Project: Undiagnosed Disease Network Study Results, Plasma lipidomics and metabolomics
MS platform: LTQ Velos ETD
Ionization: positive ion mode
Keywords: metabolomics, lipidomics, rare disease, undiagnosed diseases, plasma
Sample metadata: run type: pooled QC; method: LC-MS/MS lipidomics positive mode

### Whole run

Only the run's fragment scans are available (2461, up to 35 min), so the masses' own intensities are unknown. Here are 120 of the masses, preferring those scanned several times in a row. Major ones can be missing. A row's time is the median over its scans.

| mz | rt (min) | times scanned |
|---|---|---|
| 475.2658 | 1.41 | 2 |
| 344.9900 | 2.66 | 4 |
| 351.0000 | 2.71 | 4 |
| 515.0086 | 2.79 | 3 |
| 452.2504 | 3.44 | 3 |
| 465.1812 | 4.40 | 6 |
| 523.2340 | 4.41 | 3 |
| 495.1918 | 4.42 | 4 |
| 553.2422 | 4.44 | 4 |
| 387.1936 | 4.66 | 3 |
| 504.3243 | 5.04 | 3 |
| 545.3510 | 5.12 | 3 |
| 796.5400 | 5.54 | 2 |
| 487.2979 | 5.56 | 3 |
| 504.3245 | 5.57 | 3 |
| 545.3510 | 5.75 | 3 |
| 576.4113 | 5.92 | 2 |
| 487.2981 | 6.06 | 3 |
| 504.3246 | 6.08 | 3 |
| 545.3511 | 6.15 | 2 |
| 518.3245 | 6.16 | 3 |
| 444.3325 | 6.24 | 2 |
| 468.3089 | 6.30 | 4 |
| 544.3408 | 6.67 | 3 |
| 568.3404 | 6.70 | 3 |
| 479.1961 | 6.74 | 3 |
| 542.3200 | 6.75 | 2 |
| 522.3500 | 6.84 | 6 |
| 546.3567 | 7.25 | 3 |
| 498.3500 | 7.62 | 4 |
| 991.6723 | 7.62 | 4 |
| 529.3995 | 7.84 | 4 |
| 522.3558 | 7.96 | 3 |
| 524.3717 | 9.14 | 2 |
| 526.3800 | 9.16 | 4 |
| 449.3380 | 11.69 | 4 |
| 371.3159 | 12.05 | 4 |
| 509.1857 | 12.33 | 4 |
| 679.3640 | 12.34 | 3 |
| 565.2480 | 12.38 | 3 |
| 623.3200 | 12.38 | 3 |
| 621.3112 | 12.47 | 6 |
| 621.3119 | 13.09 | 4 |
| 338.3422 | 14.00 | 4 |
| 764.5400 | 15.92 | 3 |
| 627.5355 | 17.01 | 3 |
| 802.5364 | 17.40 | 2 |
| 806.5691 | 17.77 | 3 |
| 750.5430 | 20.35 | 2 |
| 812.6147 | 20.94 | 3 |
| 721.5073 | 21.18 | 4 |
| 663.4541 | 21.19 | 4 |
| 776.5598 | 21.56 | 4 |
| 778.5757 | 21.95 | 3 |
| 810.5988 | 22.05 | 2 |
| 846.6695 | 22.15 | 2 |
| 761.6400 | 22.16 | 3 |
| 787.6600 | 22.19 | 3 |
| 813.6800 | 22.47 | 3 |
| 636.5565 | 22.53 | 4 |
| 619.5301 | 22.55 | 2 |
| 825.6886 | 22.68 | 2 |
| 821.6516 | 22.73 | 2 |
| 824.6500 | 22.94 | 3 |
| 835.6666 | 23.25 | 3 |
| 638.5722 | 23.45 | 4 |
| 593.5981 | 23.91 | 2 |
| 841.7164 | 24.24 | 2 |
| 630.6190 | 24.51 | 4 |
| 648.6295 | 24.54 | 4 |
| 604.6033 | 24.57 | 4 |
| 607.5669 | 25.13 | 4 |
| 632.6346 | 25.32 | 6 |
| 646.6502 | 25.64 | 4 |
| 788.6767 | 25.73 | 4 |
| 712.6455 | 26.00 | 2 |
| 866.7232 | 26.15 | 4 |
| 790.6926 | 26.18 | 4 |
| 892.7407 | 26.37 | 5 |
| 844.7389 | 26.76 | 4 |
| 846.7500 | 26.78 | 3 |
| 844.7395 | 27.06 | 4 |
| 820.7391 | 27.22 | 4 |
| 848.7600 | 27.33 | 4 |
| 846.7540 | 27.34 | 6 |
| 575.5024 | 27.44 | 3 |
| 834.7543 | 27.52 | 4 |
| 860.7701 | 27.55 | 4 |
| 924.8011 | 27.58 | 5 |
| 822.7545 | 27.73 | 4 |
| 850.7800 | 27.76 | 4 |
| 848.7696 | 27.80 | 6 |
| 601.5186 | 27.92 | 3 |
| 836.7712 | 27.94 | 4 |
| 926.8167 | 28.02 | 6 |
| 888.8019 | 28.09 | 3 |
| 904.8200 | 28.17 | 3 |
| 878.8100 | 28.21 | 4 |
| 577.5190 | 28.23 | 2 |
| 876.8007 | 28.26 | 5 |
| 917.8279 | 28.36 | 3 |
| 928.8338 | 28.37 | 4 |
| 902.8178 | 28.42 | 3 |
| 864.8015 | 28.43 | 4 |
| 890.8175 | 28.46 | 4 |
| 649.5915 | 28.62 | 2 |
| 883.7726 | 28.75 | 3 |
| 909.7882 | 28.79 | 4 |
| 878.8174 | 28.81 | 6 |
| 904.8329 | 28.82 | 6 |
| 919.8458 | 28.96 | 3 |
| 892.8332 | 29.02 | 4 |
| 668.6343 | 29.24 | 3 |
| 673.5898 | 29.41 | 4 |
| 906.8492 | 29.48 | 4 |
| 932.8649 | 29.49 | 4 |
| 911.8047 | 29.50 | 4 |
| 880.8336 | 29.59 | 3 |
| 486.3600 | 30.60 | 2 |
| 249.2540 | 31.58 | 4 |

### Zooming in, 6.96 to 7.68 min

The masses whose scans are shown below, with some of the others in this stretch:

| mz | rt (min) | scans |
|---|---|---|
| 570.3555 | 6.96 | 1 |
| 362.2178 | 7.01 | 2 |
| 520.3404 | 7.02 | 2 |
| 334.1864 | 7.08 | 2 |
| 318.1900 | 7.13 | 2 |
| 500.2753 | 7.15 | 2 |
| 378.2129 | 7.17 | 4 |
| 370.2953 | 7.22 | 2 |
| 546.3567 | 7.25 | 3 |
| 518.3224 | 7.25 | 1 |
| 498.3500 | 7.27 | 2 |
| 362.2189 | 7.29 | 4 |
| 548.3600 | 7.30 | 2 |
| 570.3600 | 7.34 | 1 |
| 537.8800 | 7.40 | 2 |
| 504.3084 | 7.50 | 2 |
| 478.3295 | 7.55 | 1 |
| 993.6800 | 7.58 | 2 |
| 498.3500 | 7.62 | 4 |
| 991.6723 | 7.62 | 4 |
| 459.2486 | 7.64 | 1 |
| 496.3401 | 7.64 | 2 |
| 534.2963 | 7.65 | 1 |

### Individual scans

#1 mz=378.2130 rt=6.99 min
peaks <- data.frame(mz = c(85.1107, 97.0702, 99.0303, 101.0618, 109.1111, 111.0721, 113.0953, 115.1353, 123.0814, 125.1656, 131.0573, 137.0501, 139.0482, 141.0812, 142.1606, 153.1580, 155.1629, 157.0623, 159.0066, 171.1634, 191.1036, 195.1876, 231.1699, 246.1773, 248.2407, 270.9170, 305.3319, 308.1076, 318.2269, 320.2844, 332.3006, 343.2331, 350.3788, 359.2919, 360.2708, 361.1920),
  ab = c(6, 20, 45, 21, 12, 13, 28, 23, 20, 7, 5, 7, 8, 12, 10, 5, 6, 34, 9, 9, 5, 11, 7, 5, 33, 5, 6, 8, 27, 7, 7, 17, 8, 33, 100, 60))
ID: Best ion formula, uncertain: C17H32NO8+. A better scan would help confirm this.

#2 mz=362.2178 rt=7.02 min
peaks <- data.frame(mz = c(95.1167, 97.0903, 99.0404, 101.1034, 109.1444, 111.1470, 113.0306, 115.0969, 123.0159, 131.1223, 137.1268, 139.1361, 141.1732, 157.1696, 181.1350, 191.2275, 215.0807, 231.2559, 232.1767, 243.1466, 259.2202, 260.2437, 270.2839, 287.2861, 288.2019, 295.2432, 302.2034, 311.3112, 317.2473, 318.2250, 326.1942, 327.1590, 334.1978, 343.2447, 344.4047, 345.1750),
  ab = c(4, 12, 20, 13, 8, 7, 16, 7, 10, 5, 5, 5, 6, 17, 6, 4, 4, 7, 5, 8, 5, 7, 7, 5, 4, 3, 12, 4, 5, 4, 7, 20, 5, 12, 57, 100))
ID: Composition C17H32NO7+; not identified further. A better scan would help confirm this.

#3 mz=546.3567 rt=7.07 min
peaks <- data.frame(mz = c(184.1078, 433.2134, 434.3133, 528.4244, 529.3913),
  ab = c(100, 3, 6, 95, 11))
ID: Best ion formula, uncertain: C28H53NO7P+. A better scan would help confirm this. Some main peaks are unassigned, so the spectrum may be mixed.

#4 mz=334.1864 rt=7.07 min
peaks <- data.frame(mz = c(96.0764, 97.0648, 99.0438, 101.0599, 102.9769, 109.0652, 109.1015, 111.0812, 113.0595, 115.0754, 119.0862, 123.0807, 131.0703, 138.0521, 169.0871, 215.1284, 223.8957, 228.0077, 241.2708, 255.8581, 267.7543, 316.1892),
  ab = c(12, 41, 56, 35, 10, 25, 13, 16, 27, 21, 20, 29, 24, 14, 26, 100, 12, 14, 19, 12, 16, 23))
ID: Ion C15H28NO7+, likely [M+NH4]+ of C15H24O7; structure open. A better scan would help confirm this.
Peak formulas, by exact mass:
  m/z 215.1284 C11H19O4+
  m/z 169.0871 C9H13O3+
  m/z 131.0703 C6H11O3+
  m/z 123.0807 C8H11O+
  m/z 119.0862 C9H11+
  m/z 115.0754 C6H11O2+
  m/z 113.0595 C6H9O2+
  m/z 111.0812 C7H11O+
  m/z 109.1015 C8H13+
  m/z 109.0652 C7H9O+
  m/z 101.0599 C5H9O2+
  m/z 99.0438 C5H7O2+
  m/z 97.0648 C6H9O+

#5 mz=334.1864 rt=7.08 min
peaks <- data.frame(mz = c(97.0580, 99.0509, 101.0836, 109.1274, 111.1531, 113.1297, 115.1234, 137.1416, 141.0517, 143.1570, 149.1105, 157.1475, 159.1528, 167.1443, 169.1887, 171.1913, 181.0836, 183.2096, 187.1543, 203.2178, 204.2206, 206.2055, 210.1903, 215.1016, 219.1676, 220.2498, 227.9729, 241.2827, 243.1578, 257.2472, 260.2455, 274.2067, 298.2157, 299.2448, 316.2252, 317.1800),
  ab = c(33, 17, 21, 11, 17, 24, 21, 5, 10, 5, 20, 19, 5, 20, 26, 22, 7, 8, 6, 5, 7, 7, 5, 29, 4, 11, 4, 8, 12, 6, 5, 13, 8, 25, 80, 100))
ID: Composition C15H28NO7+; not identified further. A better scan would help confirm this.

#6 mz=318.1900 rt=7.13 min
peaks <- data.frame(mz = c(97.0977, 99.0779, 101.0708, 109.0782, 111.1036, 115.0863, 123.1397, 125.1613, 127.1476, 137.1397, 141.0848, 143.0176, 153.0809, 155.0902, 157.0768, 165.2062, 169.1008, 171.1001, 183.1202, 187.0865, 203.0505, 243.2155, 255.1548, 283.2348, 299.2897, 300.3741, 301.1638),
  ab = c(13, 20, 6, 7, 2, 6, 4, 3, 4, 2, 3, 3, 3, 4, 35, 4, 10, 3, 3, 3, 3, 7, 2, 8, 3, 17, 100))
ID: Ion C15H28NO6+, likely [M+NH4]+ of C15H24O6; structure open. A better scan would help confirm this.
Peak formulas, by exact mass:
  m/z 301.1638 C15H25O6+
  m/z 169.1008 C13H13+
  m/z 127.1476 C9H19+

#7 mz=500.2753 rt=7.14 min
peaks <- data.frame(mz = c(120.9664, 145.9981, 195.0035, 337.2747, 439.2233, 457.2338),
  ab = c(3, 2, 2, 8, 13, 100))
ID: A weak lead: LPE 18:2, C23H44NO7P, [M+Na]+.
Peak formulas, by exact mass:
  m/z 457.2338 C21H39NaO7P+
  m/z 439.2233 C21H37NaO6P+
  m/z 337.2747 C21H37O3+

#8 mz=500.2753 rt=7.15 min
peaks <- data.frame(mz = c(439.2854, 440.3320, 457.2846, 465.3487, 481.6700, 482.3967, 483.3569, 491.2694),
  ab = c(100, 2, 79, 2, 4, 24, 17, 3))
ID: Composition C23H44NNaO7P+; not identified further. A better scan would help confirm this.

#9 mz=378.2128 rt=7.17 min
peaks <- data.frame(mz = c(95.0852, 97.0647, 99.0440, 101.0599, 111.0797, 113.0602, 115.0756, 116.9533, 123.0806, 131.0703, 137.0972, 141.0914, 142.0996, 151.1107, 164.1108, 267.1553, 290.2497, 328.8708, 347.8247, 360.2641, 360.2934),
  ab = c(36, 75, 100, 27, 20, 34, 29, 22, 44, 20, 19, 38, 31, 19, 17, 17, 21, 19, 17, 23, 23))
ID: Best ion formula, uncertain: C17H32NO8+. A better scan would help confirm this.
Peak formulas, by exact mass:
  m/z 141.0914 C8H13O2+
  m/z 137.0972 C9H13O+
  m/z 131.0703 C6H11O3+
  m/z 123.0806 C8H11O+
  m/z 115.0756 C6H11O2+
  m/z 113.0602 C6H9O2+
  m/z 111.0797 C7H11O+
  m/z 101.0599 C5H9O2+
  m/z 99.0440 C5H7O2+
  m/z 97.0647 C6H9O+
  m/z 95.0852 C7H11+

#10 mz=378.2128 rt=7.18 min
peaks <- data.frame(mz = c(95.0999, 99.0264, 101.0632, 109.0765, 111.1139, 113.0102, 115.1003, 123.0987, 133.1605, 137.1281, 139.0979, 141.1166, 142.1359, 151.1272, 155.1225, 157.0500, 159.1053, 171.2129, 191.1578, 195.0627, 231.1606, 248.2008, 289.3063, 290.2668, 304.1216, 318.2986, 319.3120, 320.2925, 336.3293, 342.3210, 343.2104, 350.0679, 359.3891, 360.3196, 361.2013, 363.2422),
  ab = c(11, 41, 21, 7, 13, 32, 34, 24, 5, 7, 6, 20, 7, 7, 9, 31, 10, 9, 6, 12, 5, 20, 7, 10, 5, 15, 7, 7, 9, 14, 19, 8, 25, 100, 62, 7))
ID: Best ion formula, uncertain: C17H32NO8+. A better scan would help confirm this.

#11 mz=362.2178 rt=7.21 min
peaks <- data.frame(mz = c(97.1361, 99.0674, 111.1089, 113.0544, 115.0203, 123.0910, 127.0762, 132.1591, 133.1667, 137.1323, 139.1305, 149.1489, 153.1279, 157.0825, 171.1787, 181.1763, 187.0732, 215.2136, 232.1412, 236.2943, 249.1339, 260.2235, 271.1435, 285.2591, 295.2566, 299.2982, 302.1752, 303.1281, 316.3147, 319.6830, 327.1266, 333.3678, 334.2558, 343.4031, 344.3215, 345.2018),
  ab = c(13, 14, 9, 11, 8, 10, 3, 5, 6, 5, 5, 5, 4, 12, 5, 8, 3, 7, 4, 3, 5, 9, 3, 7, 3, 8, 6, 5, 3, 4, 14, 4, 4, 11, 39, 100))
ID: Composition C17H32NO7+; not identified further. A better scan would help confirm this.

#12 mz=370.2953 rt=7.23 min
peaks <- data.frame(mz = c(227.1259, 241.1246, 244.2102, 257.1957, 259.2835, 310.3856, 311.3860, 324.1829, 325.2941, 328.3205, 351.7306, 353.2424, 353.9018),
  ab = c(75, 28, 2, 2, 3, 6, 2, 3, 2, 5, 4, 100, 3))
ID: Best ion formula, uncertain: C21H40NO4+. A better scan would help confirm this.

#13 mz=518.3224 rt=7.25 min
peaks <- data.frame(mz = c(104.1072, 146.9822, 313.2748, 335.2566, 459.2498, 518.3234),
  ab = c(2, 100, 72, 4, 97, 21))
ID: A weak lead: LPC 16:0, C24H50NO7P, [M+Na]+.
Peak formulas, by exact mass:
  m/z 518.3234 C24H50NNaO7P+ (precursor)
  m/z 459.2498 C21H41NaO7P+
  m/z 313.2748 C19H37O3+
  m/z 146.9822 C2H5NaO4P+

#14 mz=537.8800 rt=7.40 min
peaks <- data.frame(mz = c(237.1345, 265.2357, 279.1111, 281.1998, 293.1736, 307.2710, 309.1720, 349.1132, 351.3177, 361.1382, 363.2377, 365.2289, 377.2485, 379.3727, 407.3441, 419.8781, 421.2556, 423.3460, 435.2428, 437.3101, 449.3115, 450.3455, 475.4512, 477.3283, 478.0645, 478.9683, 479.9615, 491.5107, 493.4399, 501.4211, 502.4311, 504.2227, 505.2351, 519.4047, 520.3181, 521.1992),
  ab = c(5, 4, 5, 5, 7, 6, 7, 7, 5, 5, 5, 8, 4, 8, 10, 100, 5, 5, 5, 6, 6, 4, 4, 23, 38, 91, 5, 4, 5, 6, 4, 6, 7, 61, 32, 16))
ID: Likely inorganic or metal-containing ion. A better scan would help confirm this.

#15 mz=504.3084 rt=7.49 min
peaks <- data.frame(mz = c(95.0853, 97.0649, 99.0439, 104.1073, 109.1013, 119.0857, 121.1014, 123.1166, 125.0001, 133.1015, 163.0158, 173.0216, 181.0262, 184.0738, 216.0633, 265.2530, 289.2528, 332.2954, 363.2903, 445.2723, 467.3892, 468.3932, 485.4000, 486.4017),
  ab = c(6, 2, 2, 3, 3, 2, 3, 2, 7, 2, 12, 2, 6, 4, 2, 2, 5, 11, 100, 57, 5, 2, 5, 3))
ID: LPE 20:3, C25H46NO7P, [M+H]+; lysophosphatidylethanolamine by its class-specific fragments. Double-bond position and branching are not determined.
Peak formulas, by exact mass:
  m/z 445.2723 C23H42O6P+
  m/z 363.2903 C23H39O3+
  m/z 332.2954 C22H38NO+
  m/z 289.2528 C20H33O+
  m/z 181.0262 C5H10O5P+
  m/z 163.0158 C5H8O4P+
  m/z 95.0853 C7H11+

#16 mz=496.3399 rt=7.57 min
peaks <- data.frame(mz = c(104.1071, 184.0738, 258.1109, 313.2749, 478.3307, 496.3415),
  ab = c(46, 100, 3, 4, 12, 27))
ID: LPC 16:0, C24H50NO7P, [M+H]+; lysophosphatidylcholine by its class-specific fragments.
Peak formulas, by exact mass:
  m/z 496.3415 C24H51NO7P+ (precursor)
  m/z 478.3307 C24H49NO6P+
  m/z 184.0738 C5H15NO4P+
  m/z 104.1071 C5H14NO+

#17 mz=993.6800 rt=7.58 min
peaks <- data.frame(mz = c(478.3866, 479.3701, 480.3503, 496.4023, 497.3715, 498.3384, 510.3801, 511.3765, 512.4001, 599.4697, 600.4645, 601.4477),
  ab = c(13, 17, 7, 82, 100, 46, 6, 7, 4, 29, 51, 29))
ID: Best ion formula, uncertain: C48H101N2O14P2+. The selected precursor is its M+2 isotope peak.

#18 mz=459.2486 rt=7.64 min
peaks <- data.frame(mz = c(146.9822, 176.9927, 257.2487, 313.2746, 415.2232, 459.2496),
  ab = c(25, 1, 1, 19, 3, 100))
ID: Tentatively C=COP(=O)(O)OCC(O)COC(=O)CCCCCCCCCCCCCCC or a related isomer (C21H41O7P, [M+Na]+). Likely class: Glycerophospholipids.
Peak formulas, by exact mass:
  m/z 459.2496 C21H41NaO7P+ (precursor)
  m/z 313.2746 C19H37O3+
  m/z 146.9822 C2H5NaO4P+
Structure candidates for C21H41O7P [M+Na]+, most likely first:
  C=COP(=O)(O)OCC(O)COC(=O)CCCCCCCCCCCCCCC, p=25%
  CCCCCCCCCCCCCCCC(=O)OCC(O)COP1(=O)OCCO1 (in silico), p=10%
  none of these, p=65%

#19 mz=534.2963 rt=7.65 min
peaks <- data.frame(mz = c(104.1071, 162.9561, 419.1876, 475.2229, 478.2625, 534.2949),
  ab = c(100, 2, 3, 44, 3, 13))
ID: Comes out with scan 16, and together they fit one molecule, C24H50NO7P, as [M+H]+ there and [M+K]+ here. A weak lead: LPC 16:0, C24H50NO7P, [M+K]+.
Peak formulas, by exact mass:
  m/z 534.2949 C24H50KNO7P+ (precursor)
  m/z 475.2229 C21H41KO7P+
  m/z 104.1071 C5H14NO+

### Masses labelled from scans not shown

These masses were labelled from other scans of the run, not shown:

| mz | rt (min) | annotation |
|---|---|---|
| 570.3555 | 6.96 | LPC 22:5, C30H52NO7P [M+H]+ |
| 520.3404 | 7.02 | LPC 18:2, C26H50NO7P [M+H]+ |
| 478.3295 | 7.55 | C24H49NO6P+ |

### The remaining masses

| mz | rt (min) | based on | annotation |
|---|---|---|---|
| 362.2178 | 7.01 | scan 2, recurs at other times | probably C17H32NO7+ (perhaps background, or a peak's tail) |
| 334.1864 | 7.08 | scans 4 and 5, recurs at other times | probably C15H24O7 [M+NH4]+ (perhaps background, or a peak's tail) |
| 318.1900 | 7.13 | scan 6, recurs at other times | probably C15H24O6 [M+NH4]+ (perhaps background, or a peak's tail) |
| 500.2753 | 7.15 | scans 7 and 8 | tentatively LPE 18:2, C23H44NO7P [M+Na]+ |
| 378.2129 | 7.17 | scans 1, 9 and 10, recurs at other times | tentatively C17H32NO8+ (perhaps background, or a peak's tail) |
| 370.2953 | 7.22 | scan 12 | tentatively C21H40NO4+ |
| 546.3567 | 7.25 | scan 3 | tentatively C28H53NO7P+ (the spectrum may be mixed) |
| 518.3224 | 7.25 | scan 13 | tentatively LPC 16:0, C24H50NO7P [M+Na]+ |
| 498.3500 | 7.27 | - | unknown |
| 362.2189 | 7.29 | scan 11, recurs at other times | probably C17H32NO7+ (perhaps background, or a peak's tail) |
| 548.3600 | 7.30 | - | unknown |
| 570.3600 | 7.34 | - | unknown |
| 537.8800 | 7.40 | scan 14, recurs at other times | probably an inorganic or metal-containing ion (perhaps background, or a peak's tail) |
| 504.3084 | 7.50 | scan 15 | LPE 20:3, C25H46NO7P [M+H]+ |
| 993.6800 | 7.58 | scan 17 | perhaps an isotope peak of C48H101N2O14P2+ |
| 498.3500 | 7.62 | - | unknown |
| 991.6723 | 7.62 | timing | probably [2M+H]+ of the molecule that gives 496.3401 (LPC 16:0) |
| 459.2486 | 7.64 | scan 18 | tentatively C=COP(=O)(O)OCC(O)COC(=O)CCCCCCCCCCCCCCC or an isomer, C21H41O7P [M+Na]+ |
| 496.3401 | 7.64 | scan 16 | LPC 16:0, C24H50NO7P [M+H]+ |
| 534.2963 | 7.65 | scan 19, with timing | probably [M+K]+ of the molecule that gives 496.3401 (LPC 16:0) |

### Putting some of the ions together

- At 7.64 min, 3 masses probably come from one molecule, LPC 16:0 (C24H50NO7P): 496.3401 [M+H]+, 534.2963 [M+K]+ and 991.6723 [2M+H]+.